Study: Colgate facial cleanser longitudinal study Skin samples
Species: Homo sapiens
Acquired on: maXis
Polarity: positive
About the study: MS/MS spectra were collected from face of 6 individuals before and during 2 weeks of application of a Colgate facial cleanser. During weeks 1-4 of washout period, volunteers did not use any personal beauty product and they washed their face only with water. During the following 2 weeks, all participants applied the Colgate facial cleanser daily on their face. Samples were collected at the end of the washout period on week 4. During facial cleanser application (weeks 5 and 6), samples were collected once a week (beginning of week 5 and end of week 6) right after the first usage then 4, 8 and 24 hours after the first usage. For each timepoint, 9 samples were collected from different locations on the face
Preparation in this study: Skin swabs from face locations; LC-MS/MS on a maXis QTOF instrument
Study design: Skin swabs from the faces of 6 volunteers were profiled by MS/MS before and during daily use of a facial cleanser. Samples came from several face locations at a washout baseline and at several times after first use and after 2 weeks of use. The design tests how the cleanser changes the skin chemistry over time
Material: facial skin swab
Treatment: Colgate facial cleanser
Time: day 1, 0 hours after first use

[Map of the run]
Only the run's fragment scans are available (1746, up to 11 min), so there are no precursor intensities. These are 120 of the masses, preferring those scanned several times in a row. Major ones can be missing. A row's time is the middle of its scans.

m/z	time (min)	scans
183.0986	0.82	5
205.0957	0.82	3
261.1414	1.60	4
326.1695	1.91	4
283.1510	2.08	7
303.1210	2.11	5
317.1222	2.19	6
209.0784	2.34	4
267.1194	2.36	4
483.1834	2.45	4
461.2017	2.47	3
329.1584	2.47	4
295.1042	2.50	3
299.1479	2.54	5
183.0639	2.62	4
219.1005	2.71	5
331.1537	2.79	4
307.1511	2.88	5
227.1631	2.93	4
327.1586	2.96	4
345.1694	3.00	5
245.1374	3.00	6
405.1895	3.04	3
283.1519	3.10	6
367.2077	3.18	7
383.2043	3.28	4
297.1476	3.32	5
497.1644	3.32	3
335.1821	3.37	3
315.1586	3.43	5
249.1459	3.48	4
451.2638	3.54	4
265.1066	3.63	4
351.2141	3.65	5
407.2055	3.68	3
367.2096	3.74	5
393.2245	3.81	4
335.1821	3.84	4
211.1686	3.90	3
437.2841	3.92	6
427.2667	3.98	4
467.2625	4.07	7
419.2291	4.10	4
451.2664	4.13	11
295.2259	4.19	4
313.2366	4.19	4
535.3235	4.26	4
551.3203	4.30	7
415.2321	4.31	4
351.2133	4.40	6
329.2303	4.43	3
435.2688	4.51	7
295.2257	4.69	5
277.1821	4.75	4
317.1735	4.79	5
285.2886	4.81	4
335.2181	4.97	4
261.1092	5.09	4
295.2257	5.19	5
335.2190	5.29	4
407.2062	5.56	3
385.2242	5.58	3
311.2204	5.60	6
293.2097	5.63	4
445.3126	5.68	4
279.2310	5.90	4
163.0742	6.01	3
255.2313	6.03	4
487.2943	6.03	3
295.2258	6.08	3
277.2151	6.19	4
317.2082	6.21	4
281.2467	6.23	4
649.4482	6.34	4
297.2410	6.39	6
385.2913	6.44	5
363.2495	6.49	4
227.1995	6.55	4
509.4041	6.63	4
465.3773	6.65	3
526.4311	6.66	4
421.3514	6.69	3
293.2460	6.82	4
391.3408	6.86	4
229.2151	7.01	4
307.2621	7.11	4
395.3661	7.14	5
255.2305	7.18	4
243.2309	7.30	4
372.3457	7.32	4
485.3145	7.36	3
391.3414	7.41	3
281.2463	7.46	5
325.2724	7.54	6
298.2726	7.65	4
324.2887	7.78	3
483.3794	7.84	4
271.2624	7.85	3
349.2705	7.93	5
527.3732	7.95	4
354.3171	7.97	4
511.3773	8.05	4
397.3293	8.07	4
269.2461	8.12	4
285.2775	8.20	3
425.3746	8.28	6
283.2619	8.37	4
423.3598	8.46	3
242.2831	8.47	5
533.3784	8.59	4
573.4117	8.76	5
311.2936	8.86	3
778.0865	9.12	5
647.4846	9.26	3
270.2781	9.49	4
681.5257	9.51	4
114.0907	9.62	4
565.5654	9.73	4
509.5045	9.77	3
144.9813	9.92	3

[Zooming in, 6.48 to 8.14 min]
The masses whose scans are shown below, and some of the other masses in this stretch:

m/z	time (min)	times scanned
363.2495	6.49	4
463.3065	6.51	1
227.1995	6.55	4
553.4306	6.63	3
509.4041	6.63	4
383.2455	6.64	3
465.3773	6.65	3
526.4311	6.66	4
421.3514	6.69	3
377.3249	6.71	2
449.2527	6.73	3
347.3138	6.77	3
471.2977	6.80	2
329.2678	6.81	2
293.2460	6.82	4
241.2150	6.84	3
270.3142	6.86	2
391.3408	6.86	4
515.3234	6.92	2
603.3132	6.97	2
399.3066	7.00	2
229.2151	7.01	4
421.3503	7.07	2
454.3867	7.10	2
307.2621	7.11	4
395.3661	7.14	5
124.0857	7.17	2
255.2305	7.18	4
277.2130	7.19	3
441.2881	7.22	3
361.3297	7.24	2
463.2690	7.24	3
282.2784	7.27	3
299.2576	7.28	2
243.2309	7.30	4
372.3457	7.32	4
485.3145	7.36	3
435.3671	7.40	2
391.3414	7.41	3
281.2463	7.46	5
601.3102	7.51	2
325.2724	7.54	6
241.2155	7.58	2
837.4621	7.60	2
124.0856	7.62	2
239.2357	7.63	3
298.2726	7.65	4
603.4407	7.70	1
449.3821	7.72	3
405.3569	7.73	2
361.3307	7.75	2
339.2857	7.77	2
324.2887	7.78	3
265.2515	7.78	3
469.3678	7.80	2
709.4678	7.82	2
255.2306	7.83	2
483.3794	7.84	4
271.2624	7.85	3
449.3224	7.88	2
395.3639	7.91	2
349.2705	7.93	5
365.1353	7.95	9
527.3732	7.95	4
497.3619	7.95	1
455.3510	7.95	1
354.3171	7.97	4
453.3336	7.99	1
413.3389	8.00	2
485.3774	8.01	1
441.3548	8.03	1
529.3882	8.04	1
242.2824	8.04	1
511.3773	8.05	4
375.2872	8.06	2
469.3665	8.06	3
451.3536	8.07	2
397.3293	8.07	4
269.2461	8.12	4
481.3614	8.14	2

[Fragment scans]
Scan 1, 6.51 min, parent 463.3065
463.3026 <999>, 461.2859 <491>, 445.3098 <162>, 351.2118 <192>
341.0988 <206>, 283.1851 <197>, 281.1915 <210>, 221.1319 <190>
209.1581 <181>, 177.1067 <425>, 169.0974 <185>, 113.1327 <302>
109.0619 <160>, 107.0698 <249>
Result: Fragments with one fitting formula: 113.1327 C8H17+, 107.0698 C4H11O3+.

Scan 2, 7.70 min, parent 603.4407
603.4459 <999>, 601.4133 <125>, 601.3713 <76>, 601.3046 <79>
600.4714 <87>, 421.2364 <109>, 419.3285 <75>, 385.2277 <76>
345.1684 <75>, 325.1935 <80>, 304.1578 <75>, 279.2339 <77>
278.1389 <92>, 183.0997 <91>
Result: Ion formula C31H64NaO9+; adduct and structure open. Another ion of the same compound would help confirm this.

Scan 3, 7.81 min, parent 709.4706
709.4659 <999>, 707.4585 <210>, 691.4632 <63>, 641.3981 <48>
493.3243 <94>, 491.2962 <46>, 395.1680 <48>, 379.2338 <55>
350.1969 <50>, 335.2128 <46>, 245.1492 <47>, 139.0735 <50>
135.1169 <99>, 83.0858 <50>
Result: Losses from the precursor: H2O to 691.4632. Fragments with one fitting formula: 135.1169 C10H15+, 83.0858 C6H11+.

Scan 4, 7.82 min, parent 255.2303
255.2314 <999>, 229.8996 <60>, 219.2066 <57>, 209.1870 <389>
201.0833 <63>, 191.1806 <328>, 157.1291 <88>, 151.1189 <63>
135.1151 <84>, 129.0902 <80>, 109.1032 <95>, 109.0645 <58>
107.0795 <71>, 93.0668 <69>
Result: Tentative composition C16H31O2+.

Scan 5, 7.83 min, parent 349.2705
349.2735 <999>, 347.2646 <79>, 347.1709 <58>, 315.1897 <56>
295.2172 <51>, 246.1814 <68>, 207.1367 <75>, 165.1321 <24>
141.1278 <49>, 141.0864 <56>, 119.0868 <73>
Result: Tentative composition C22H37O3+. This scan alone may not settle the call.

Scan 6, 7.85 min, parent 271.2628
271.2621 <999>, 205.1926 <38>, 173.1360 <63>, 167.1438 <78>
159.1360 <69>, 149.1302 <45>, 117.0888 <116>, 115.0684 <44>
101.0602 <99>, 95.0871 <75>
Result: Ion formula C17H35O2+; adduct and structure open. This scan alone may not settle the call.

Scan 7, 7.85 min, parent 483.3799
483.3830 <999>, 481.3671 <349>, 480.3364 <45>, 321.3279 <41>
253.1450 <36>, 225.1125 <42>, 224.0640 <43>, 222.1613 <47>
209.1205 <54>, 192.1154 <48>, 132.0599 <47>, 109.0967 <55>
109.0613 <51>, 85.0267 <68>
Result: Tentative composition C30H52NaO3+. This scan alone may not settle the call.

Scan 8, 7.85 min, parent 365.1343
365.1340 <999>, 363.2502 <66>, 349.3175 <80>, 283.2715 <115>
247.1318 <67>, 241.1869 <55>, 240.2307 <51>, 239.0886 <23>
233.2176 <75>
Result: Tentative composition C20H22NaO5+. This scan alone may not settle the call.

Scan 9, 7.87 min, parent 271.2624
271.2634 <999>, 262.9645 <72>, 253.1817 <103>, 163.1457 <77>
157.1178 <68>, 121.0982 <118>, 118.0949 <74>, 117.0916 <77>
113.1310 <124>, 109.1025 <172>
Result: Tentative composition C17H35O2+.

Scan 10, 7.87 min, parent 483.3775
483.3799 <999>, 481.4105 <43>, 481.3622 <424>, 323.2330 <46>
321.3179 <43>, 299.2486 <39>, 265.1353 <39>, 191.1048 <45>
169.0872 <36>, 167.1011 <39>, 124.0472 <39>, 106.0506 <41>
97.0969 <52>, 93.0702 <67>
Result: Tentative composition C30H52NaO3+. This scan alone may not settle the call.

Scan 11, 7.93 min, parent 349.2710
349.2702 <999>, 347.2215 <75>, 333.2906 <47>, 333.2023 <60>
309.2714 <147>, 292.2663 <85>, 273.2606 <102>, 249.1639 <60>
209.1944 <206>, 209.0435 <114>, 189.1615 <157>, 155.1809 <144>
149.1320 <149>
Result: Tentative composition C22H37O3+. This scan alone may not settle the call.

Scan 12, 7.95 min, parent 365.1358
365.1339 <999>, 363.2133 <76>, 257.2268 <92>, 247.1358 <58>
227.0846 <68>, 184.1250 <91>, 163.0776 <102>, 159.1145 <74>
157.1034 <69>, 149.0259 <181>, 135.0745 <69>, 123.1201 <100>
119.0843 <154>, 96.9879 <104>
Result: Tentative composition C20H22NaO5+.

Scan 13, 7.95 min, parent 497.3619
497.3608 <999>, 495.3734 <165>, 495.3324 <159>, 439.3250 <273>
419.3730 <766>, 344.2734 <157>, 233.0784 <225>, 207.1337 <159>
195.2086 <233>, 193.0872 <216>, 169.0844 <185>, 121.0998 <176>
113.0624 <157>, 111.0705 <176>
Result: Tentative composition C30H50NaO4+. This scan alone may not settle the call.

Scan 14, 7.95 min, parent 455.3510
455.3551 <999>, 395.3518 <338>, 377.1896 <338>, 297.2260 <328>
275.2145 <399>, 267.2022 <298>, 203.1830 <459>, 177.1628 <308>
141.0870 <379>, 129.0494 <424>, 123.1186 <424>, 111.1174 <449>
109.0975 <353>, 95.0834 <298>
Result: Tentative composition C30H47O3+. Some main peaks are unassigned, so the spectrum may be mixed.

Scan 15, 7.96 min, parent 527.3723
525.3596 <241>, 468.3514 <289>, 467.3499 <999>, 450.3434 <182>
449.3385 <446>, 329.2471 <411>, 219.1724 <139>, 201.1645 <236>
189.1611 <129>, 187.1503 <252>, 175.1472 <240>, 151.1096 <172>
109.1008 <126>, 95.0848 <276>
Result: Losses from the precursor: C2H4O2 to 467.3499. Tentative composition C33H51O5+.

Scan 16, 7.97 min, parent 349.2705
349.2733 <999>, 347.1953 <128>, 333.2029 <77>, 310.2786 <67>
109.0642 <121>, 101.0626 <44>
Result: Tentative composition C22H37O3+. This scan alone may not settle the call.

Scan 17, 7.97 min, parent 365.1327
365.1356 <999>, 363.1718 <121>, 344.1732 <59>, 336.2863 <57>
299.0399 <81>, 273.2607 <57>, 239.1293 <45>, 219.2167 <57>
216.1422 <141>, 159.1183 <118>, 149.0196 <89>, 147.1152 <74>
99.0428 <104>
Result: Tentative composition C20H22NaO5+. This scan alone may not settle the call.

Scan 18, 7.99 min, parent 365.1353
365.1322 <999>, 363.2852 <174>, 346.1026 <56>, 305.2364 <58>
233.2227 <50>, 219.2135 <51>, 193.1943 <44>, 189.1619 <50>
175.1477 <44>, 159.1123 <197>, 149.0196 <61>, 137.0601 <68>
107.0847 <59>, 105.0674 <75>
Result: Tentative composition C20H22NaO5+. This scan alone may not settle the call.

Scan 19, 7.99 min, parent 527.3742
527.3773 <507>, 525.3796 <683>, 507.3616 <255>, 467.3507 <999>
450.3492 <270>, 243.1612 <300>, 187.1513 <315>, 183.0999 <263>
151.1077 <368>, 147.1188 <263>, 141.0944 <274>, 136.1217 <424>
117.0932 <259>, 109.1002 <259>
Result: Losses from the precursor: C2H4O2 to 467.3507.

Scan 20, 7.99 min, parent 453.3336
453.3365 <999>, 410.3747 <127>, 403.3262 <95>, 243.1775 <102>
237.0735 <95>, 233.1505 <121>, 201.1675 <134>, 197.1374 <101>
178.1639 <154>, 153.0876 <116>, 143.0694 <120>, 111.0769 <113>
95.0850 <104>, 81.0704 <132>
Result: Tentative composition C30H45O3+. This scan alone may not settle the call.

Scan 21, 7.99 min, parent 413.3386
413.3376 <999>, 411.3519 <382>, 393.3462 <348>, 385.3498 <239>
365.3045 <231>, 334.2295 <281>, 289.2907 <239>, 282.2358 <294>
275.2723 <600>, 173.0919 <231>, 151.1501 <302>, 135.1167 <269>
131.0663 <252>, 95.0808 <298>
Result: Tentative composition C28H45O2+. This scan alone may not settle the call. Some main peaks are unassigned, so the spectrum may be mixed.

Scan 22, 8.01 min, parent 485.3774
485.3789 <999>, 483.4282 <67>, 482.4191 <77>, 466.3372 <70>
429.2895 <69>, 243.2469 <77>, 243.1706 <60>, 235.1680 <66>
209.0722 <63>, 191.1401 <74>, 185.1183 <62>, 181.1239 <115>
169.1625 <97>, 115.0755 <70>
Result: Tentative composition C26H54NaO6+. Another ion of the same compound would help confirm this.

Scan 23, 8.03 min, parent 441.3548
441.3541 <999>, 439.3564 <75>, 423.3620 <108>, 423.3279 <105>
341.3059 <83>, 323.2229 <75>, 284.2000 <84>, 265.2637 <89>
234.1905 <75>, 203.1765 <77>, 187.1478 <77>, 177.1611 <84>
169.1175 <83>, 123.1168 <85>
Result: Fragments with one fitting formula: 123.1168 C9H15+.

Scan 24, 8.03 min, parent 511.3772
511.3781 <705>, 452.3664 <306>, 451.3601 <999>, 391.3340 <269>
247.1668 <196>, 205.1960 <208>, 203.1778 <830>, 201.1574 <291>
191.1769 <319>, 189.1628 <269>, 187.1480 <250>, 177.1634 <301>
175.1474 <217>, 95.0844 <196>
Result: Ion formula C33H51O4+; adduct and structure open.

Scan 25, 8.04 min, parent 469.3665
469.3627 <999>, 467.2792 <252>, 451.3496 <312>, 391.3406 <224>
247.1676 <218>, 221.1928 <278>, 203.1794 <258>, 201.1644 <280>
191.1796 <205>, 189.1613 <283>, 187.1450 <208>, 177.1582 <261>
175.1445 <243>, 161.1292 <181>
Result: Ion formula C31H49O3+; adduct and structure open.

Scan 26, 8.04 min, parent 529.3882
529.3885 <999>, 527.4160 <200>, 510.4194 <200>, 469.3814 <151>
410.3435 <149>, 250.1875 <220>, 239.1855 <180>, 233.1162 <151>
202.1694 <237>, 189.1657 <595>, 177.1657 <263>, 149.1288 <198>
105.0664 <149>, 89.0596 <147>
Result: Ion formula C33H53O5+; adduct and structure open. This scan alone may not settle the call. Some main peaks are unassigned, so the spectrum may be mixed.

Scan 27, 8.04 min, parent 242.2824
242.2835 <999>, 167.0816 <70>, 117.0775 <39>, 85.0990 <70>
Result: Tentative composition C16H36N+.

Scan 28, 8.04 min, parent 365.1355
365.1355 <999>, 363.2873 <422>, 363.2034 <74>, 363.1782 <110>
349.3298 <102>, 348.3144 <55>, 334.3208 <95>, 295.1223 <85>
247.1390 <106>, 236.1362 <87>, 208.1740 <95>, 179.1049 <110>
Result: Tentative composition C20H22NaO5+. This scan alone may not settle the call.

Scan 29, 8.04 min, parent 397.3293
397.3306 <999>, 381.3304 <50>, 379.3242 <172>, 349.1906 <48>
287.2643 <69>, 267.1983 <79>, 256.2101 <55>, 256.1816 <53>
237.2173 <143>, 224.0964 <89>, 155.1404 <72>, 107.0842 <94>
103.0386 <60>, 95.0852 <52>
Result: Ion formula C24H45O4+; adduct and structure open. This scan alone may not settle the call.

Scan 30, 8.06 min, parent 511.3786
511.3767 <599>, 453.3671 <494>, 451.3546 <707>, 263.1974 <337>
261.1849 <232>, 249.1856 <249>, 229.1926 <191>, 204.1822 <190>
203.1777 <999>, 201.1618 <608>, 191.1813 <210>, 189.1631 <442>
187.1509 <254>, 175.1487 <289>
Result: Tentative composition C33H51O4+.

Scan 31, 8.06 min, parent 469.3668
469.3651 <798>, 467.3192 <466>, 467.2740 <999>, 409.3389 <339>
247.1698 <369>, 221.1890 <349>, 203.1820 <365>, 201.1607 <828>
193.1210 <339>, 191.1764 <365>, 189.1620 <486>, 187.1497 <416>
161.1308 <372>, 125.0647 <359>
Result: Tentative composition C31H49O3+. Some main peaks are unassigned, so the spectrum may be mixed.

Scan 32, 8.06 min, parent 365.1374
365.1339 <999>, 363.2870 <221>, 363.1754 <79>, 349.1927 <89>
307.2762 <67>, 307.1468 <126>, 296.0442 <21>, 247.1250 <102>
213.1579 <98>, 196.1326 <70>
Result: Tentative composition C20H22NaO5+. This scan alone may not settle the call.

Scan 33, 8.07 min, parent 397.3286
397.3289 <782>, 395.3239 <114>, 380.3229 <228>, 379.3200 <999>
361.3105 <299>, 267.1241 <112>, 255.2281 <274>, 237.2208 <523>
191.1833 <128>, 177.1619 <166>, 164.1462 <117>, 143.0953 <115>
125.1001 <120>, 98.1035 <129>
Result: Losses from the precursor: H2O to 379.3200. Tentative composition C24H45O4+.

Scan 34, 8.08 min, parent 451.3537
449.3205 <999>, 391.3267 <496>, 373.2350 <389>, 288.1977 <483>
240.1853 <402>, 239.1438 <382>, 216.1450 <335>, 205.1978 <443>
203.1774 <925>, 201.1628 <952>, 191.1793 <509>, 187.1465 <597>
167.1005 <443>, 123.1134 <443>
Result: Ion formula C31H47O2+; adduct and structure open. This scan alone may not settle the call. Some main peaks are unassigned, so the spectrum may be mixed.

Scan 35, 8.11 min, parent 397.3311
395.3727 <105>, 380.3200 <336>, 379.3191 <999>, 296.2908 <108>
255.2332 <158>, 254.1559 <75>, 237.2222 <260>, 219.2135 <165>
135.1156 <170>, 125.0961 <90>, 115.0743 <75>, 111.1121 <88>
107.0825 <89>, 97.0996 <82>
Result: Losses from the precursor: H2O to 379.3191. C24H45O4+; most likely C24H44O4 as [M+H]+. No structure assigned.

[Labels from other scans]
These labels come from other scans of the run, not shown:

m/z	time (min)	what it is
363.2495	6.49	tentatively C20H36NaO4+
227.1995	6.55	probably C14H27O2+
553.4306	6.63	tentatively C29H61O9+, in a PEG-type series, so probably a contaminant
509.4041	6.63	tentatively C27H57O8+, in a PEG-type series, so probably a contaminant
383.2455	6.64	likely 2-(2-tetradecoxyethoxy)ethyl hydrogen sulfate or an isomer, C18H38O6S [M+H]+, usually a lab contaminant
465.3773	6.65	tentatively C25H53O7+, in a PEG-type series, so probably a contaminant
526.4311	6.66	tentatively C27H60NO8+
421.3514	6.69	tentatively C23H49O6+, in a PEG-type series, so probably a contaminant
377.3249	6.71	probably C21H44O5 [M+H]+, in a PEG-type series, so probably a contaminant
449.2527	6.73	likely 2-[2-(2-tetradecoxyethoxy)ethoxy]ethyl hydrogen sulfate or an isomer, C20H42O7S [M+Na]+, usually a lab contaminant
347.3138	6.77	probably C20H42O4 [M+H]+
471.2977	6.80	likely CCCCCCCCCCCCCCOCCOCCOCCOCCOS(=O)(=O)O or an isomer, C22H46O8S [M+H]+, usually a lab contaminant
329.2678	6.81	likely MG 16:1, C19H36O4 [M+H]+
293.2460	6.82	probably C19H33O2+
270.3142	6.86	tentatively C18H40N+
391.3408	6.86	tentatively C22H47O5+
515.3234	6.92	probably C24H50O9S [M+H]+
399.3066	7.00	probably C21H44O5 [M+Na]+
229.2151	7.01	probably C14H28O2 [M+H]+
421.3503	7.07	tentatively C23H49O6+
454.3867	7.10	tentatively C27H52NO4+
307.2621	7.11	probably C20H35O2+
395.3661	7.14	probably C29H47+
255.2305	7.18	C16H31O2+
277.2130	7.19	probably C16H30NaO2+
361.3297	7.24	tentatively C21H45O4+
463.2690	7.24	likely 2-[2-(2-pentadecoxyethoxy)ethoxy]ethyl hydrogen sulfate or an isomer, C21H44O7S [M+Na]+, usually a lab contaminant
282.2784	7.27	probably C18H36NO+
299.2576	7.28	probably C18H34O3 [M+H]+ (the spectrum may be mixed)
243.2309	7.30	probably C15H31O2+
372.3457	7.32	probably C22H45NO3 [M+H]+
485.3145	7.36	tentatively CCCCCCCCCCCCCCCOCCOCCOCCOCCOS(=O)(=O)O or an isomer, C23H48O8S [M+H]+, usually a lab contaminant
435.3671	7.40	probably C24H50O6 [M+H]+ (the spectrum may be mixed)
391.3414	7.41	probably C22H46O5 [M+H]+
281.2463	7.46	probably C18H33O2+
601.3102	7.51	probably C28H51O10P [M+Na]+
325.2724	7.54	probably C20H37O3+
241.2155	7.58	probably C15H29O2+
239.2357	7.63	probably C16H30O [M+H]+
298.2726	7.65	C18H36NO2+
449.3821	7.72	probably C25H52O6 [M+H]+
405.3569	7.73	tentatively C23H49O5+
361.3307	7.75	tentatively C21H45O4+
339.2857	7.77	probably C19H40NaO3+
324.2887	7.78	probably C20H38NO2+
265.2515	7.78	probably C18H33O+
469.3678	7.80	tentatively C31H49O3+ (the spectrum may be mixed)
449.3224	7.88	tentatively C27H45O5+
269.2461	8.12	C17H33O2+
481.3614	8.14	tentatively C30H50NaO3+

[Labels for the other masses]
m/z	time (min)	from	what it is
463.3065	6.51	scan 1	unassigned
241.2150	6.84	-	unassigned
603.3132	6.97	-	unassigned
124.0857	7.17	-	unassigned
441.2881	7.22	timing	probably [M+H]+ of the molecule that gives 463.2690 (C21H44O7S), usually a lab contaminant
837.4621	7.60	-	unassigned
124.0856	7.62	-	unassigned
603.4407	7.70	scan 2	probably C31H64NaO9+
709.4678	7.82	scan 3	unassigned
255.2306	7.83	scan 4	tentatively C16H31O2+
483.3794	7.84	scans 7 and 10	tentatively C30H52NaO3+
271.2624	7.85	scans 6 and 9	probably C17H35O2+
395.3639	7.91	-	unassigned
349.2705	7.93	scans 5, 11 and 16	tentatively C22H37O3+
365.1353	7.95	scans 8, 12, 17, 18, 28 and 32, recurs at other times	tentatively C20H22NaO5+ (perhaps background, or a peak's tail)
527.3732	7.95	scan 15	tentatively C33H51O5+
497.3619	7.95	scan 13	tentatively C30H50NaO4+
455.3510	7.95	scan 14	tentatively C30H47O3+ (the spectrum may be mixed)
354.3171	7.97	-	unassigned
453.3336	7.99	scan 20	tentatively C30H45O3+
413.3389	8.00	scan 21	tentatively C28H45O2+ (the spectrum may be mixed)
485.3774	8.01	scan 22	tentatively C26H54NaO6+
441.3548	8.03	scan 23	unassigned
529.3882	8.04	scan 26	probably C33H53O5+ (the spectrum may be mixed)
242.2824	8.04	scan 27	tentatively C16H36N+
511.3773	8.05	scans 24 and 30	probably C33H51O4+
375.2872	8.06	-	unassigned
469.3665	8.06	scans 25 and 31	probably C31H49O3+
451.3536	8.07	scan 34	probably C31H47O2+ (the spectrum may be mixed)
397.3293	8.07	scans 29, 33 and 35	probably C24H44O4 [M+H]+

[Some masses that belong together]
- At 7.24 min, 2 masses probably come from one molecule, likely 2-[2-(2-pentadecoxyethoxy)ethoxy]ethyl hydrogen sulfate or an isomer (C21H44O7S), usually a lab contaminant: 463.2690 [M+Na]+ and 441.2881 [M+H]+.